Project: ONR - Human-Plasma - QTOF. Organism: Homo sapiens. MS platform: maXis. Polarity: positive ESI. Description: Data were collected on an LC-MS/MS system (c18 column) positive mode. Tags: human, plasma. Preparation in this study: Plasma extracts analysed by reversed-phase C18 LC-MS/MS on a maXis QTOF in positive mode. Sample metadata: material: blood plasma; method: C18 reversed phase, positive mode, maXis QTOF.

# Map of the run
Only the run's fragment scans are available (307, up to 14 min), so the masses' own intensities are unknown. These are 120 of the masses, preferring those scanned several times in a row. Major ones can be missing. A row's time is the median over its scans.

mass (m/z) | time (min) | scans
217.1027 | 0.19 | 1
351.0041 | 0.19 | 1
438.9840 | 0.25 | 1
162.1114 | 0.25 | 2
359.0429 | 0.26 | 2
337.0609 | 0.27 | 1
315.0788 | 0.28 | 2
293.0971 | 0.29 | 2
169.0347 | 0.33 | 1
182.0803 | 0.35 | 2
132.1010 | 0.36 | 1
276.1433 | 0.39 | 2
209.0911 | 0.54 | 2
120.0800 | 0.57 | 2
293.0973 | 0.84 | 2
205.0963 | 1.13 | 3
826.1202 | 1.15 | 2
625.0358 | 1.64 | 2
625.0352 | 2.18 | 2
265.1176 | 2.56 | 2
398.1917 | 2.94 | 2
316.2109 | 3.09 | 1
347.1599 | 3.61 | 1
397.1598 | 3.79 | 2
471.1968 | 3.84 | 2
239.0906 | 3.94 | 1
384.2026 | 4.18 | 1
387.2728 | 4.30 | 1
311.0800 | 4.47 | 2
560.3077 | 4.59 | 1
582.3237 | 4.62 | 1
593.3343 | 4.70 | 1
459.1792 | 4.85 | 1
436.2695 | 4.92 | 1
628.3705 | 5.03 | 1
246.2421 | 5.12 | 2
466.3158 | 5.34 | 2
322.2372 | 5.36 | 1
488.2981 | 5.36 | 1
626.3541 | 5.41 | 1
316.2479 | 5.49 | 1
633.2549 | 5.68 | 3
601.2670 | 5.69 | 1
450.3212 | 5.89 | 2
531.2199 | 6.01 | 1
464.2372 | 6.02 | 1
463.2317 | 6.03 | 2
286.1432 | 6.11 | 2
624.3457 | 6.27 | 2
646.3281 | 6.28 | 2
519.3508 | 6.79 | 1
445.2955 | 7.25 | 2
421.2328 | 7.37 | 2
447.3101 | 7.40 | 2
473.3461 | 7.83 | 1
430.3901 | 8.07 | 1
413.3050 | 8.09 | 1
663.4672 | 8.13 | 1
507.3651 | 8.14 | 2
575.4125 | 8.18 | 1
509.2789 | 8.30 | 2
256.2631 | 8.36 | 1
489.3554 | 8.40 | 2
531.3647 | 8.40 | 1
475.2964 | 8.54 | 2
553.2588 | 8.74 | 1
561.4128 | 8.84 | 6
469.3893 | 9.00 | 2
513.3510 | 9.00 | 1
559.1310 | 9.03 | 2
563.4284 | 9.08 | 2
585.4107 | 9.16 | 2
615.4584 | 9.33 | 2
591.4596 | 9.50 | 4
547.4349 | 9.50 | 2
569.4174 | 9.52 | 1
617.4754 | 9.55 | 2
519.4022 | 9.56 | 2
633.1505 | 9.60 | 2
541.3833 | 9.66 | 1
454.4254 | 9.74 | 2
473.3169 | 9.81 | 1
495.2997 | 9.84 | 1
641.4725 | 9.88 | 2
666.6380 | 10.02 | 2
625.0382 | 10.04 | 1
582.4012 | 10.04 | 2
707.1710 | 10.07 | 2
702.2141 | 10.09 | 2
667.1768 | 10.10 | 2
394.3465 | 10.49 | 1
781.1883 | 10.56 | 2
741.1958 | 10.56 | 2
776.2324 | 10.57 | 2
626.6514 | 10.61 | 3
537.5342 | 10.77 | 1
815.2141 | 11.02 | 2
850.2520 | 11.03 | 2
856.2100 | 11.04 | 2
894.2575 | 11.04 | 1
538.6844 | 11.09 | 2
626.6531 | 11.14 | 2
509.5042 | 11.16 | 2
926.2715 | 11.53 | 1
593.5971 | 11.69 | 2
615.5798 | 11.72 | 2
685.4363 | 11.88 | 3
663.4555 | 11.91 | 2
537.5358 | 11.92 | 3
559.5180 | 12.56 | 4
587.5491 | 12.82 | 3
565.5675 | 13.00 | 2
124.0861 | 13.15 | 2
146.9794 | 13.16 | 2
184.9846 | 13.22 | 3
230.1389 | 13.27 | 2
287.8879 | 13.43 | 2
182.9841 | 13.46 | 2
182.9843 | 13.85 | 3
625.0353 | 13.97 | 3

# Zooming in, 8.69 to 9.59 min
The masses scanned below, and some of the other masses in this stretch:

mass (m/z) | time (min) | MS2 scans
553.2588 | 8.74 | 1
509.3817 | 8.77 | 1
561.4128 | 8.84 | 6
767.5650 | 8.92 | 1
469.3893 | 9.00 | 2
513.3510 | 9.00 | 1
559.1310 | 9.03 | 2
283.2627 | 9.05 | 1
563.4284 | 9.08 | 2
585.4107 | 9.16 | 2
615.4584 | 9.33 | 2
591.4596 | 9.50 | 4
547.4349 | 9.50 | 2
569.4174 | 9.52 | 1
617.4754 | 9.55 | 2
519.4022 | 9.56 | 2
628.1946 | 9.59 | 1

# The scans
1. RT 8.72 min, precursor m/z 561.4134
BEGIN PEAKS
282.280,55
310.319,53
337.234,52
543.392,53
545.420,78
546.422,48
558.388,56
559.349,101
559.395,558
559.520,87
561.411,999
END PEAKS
Ion formula probably C34H57O6+. This scan alone may not settle the call.

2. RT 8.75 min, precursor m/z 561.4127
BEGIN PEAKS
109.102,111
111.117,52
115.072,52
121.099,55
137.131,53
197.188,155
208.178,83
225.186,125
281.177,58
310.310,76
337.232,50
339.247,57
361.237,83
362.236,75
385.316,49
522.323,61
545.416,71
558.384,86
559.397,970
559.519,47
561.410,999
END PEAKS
Ion formula probably C34H57O6+. This scan alone may not settle the call.

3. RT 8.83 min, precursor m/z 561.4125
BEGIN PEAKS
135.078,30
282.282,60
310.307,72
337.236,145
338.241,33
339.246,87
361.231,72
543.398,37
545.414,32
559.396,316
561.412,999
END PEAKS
Ion formula probably C34H57O6+. This scan alone may not settle the call.

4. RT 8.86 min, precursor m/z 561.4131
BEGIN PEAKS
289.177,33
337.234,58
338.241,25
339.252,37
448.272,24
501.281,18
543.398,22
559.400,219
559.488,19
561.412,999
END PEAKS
Ion formula probably C34H57O6+. This scan alone may not settle the call.

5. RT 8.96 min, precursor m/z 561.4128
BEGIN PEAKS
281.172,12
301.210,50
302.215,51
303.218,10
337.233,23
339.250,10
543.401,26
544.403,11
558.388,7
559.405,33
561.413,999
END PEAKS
Ion formula probably C34H57O6+. This scan alone may not settle the call.

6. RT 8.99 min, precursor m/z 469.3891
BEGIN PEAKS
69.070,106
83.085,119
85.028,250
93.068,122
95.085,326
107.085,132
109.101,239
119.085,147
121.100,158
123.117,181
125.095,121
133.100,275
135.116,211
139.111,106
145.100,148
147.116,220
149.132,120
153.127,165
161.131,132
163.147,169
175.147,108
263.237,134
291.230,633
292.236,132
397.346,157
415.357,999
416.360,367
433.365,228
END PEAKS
Ion formula probably C28H53O5+. This scan alone may not settle the call.
Peak formulas, by exact mass: 69.070 C5H9+; 83.085 C6H11+; 85.028 C4H5O2+; 93.068 C7H9+; 95.085 C7H11+; 107.085 C8H11+; 109.101 C8H13+; 119.085 C9H11+; 121.100 C9H13+; 123.117 C9H15+; 125.095 C8H13O+; 133.100 C10H13+; 135.116 C10H15+; 139.111 C9H15O+; 145.100 C11H13+; 147.116 C11H15+; 149.132 C11H17+; 153.127 C10H17O+; 161.131 C12H17+; 163.147 C12H19+; 175.147 C13H19+; 263.237 C18H31O+; 397.346 C28H45O+; 415.357 C28H47O2+ (loss of 3 H2O); 433.365 C28H49O3+ (loss of 2 H2O)
Possible structures for C28H52O5 [M+H]+ (probability): CC(CCCC(C)(O)CCCC(C)C(=O)O)CCCC1(C)CCC2CC(O)C(C)C(C)C2O1 0.10; not listed 0.90

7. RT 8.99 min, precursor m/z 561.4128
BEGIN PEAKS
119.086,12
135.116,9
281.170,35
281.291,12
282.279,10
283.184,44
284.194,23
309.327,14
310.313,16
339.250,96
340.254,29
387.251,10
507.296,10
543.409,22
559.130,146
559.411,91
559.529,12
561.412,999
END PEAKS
Ion formula probably C34H57O6+. This scan alone may not settle the call.

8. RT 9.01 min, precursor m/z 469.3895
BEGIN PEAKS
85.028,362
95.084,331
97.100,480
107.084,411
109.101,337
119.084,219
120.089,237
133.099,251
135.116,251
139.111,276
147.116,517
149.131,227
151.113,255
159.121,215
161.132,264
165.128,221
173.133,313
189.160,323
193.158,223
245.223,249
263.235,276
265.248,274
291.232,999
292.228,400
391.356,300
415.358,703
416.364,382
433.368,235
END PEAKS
Ion formula probably C28H53O5+. This scan alone may not settle the call.
Peak formulas, by exact mass: 85.028 C4H5O2+; 95.084 C7H11+; 97.100 C7H13+; 107.084 C8H11+; 109.101 C8H13+; 119.084 C9H11+; 135.116 C10H15+; 139.111 C9H15O+; 147.116 C11H15+; 149.131 C11H17+; 161.132 C12H17+; 165.128 C11H17O+; 173.133 C13H17+; 193.158 C13H21O+; 245.223 C18H29+; 263.235 C18H31O+; 391.356 C26H47O2+ (loss of C2H6O3); 433.368 C28H49O3+ (loss of 2 H2O)
Possible structures for C28H52O5 [M+H]+ (probability): CC(CCCC(C)(O)CCCC(C)C(=O)O)CCCC1(C)CCC2CC(O)C(C)C(C)C2O1 0.10; not listed 0.90

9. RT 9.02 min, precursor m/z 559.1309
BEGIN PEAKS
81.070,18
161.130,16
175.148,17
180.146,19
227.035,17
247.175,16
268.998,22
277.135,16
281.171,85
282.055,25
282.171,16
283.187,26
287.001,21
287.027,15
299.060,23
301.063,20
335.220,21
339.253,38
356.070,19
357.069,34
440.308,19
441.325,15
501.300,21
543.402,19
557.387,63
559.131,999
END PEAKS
Likely siloxane background ion. This scan alone may not settle the call.

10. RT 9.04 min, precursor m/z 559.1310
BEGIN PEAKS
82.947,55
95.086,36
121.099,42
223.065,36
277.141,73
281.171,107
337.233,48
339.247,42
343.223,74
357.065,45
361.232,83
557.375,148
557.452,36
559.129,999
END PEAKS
Likely siloxane background ion. This scan alone may not settle the call.

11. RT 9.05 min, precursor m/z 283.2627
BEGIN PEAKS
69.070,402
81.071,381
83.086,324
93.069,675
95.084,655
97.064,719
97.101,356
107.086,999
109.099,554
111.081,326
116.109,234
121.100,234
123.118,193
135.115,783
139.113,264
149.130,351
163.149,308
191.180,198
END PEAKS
C18H35O2+; most likely C18H34O2 as [M+H]+. No structure assigned.
Peak formulas, by exact mass: 69.070 C5H9+; 83.086 C6H11+; 93.069 C7H9+; 95.084 C7H11+; 97.064 C6H9O+; 97.101 C7H13+; 107.086 C8H11+; 111.081 C7H11O+; 121.100 C9H13+; 135.115 C10H15+

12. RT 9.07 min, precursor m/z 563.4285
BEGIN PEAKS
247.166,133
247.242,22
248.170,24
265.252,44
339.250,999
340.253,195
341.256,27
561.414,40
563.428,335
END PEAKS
Ion formula probably C32H60NaO6+.
Peak formulas, by exact mass: 265.252 C18H33O+; 563.428 precursor

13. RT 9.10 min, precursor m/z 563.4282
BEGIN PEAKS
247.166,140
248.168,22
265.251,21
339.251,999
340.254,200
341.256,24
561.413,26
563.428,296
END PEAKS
Ion formula probably C32H60NaO6+.

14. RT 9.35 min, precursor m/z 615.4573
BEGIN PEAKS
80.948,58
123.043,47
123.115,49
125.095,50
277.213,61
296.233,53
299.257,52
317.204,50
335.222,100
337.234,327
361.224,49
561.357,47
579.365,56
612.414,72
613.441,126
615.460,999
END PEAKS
Ion formula probably C36H64NaO6+. This scan alone may not settle the call.
Peak formulas, by exact mass: 123.043 C7H7O2+; 125.095 C8H13O+; 299.257 C18H35O3+; 335.222 C20H31O4+; 615.460 precursor

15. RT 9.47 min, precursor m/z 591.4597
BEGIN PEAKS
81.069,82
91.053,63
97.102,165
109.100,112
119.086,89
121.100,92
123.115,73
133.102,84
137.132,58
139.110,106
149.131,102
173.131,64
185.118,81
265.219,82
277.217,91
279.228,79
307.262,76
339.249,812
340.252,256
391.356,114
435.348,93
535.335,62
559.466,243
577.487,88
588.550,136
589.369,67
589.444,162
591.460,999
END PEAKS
Ion formula probably C36H63O6+.
Peak formulas, by exact mass: 81.069 C6H9+; 91.053 C7H7+; 109.100 C8H13+; 119.086 C9H11+; 121.100 C9H13+; 123.115 C9H15+; 137.132 C10H17+; 139.110 C9H15O+; 149.131 C11H17+; 173.131 C13H17+; 185.118 C10H17O3+; 277.217 C18H29O2+; 279.228 C18H31O2+; 307.262 C20H35O2+; 339.249 C20H35O4+; 391.356 C26H47O2+; 591.460 precursor
Possible structures for C36H62O6 [M+H]+ (probability): CC(CCCC(C)(C)O)C1CCC2(C)C3CC=C4C(CCC(OC5OC(CO)CC(O)C5O)C4(C)C)C3(C)CCC12C 0.10; not listed 0.90

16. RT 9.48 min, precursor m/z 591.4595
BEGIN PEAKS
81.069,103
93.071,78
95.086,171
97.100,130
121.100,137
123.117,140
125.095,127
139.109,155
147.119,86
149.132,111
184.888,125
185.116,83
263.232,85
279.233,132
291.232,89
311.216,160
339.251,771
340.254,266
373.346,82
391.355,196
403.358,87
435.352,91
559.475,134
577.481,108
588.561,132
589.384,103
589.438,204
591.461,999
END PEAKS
Ion formula probably C36H63O6+.
Peak formulas, by exact mass: 81.069 C6H9+; 95.086 C7H11+; 97.100 C7H13+; 121.100 C9H13+; 123.117 C9H15+; 125.095 C8H13O+; 149.132 C11H17+; 185.116 C10H17O3+; 291.232 C19H31O2+; 339.251 C20H35O4+; 373.346 C26H45O+; 391.355 C26H47O2+; 403.358 C27H47O2+; 591.461 precursor

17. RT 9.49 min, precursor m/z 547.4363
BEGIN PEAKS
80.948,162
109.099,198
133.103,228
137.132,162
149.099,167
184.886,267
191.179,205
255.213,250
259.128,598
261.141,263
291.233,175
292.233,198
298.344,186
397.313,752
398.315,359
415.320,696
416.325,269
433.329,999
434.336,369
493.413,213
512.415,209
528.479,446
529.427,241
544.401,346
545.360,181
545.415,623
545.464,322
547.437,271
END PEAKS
Ion formula probably C34H59O5+. This scan alone may not settle the call.

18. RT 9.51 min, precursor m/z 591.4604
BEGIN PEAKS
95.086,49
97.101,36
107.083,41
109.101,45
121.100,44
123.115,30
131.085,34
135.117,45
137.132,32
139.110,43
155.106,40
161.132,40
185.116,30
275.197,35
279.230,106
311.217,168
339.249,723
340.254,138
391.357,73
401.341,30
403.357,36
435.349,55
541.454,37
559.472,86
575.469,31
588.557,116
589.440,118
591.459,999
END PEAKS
Ion formula probably C34H64NaO6+.
Peak formulas, by exact mass: 95.086 C7H11+; 97.101 C7H13+; 109.101 C8H13+; 121.100 C9H13+; 131.085 C10H11+; 135.117 C10H15+; 137.132 C10H17+; 139.110 C9H15O+; 155.106 C9H15O2+; 161.132 C12H17+; 185.116 C10H17O3+; 391.357 C26H47O2+; 403.357 C27H47O2+; 591.459 precursor

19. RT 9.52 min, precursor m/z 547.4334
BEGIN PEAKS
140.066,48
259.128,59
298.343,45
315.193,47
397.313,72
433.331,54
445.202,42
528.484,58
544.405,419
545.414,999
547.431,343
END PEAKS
Ion formula probably C34H59O5+. This scan alone may not settle the call. Much of the strong signal is not assigned to this ion.

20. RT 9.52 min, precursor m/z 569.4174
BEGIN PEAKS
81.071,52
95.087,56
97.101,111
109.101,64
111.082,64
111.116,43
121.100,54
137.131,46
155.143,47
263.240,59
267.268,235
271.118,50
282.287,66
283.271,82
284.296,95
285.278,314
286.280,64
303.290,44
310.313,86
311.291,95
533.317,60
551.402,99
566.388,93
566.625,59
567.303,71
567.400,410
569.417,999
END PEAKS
Ion formula probably C34H58NaO5+. This ion alone may not settle the call.

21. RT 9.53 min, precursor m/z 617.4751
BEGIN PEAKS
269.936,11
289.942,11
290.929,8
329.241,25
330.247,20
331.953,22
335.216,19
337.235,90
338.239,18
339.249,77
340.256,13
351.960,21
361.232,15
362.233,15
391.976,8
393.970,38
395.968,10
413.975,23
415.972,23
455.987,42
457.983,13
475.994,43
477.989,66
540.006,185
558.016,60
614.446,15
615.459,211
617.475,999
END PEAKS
Ion formula probably C36H66NaO6+. This scan alone may not settle the call.

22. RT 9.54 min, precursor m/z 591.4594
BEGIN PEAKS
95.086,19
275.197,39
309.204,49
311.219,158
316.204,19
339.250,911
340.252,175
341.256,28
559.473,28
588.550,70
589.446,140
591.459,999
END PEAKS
Ion formula probably C36H63O6+. This scan alone may not settle the call.
Peak formulas, by exact mass: 275.197 C18H27O2+; 309.204 C18H29O4+; 311.219 C18H31O4+; 339.250 C20H35O4+; 591.459 precursor

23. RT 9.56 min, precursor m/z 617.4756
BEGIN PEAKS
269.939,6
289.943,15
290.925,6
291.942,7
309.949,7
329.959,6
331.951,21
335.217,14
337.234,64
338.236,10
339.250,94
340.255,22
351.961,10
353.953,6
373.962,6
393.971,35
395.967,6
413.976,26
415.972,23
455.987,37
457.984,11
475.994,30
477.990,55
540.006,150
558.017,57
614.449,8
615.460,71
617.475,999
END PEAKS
Ion formula probably C36H66NaO6+. This scan alone may not settle the call.

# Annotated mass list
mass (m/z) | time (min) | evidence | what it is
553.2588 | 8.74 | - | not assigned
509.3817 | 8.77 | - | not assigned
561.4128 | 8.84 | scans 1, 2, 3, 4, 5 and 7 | tentatively C34H57O6+
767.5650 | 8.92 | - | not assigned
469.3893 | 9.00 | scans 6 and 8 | tentatively C28H53O5+
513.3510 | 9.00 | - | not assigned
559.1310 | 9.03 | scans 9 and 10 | probably a siloxane background ion
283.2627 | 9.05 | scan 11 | probably C18H34O2 [M+H]+
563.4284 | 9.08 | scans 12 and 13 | tentatively C32H60NaO6+
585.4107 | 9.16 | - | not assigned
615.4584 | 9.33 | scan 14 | tentatively C36H64NaO6+
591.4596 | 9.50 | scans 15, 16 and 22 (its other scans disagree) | tentatively C36H63O6+
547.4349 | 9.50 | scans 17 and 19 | tentatively C34H59O5+
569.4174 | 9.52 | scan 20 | tentatively C34H58NaO5+
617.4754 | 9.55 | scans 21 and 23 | tentatively C36H66NaO6+
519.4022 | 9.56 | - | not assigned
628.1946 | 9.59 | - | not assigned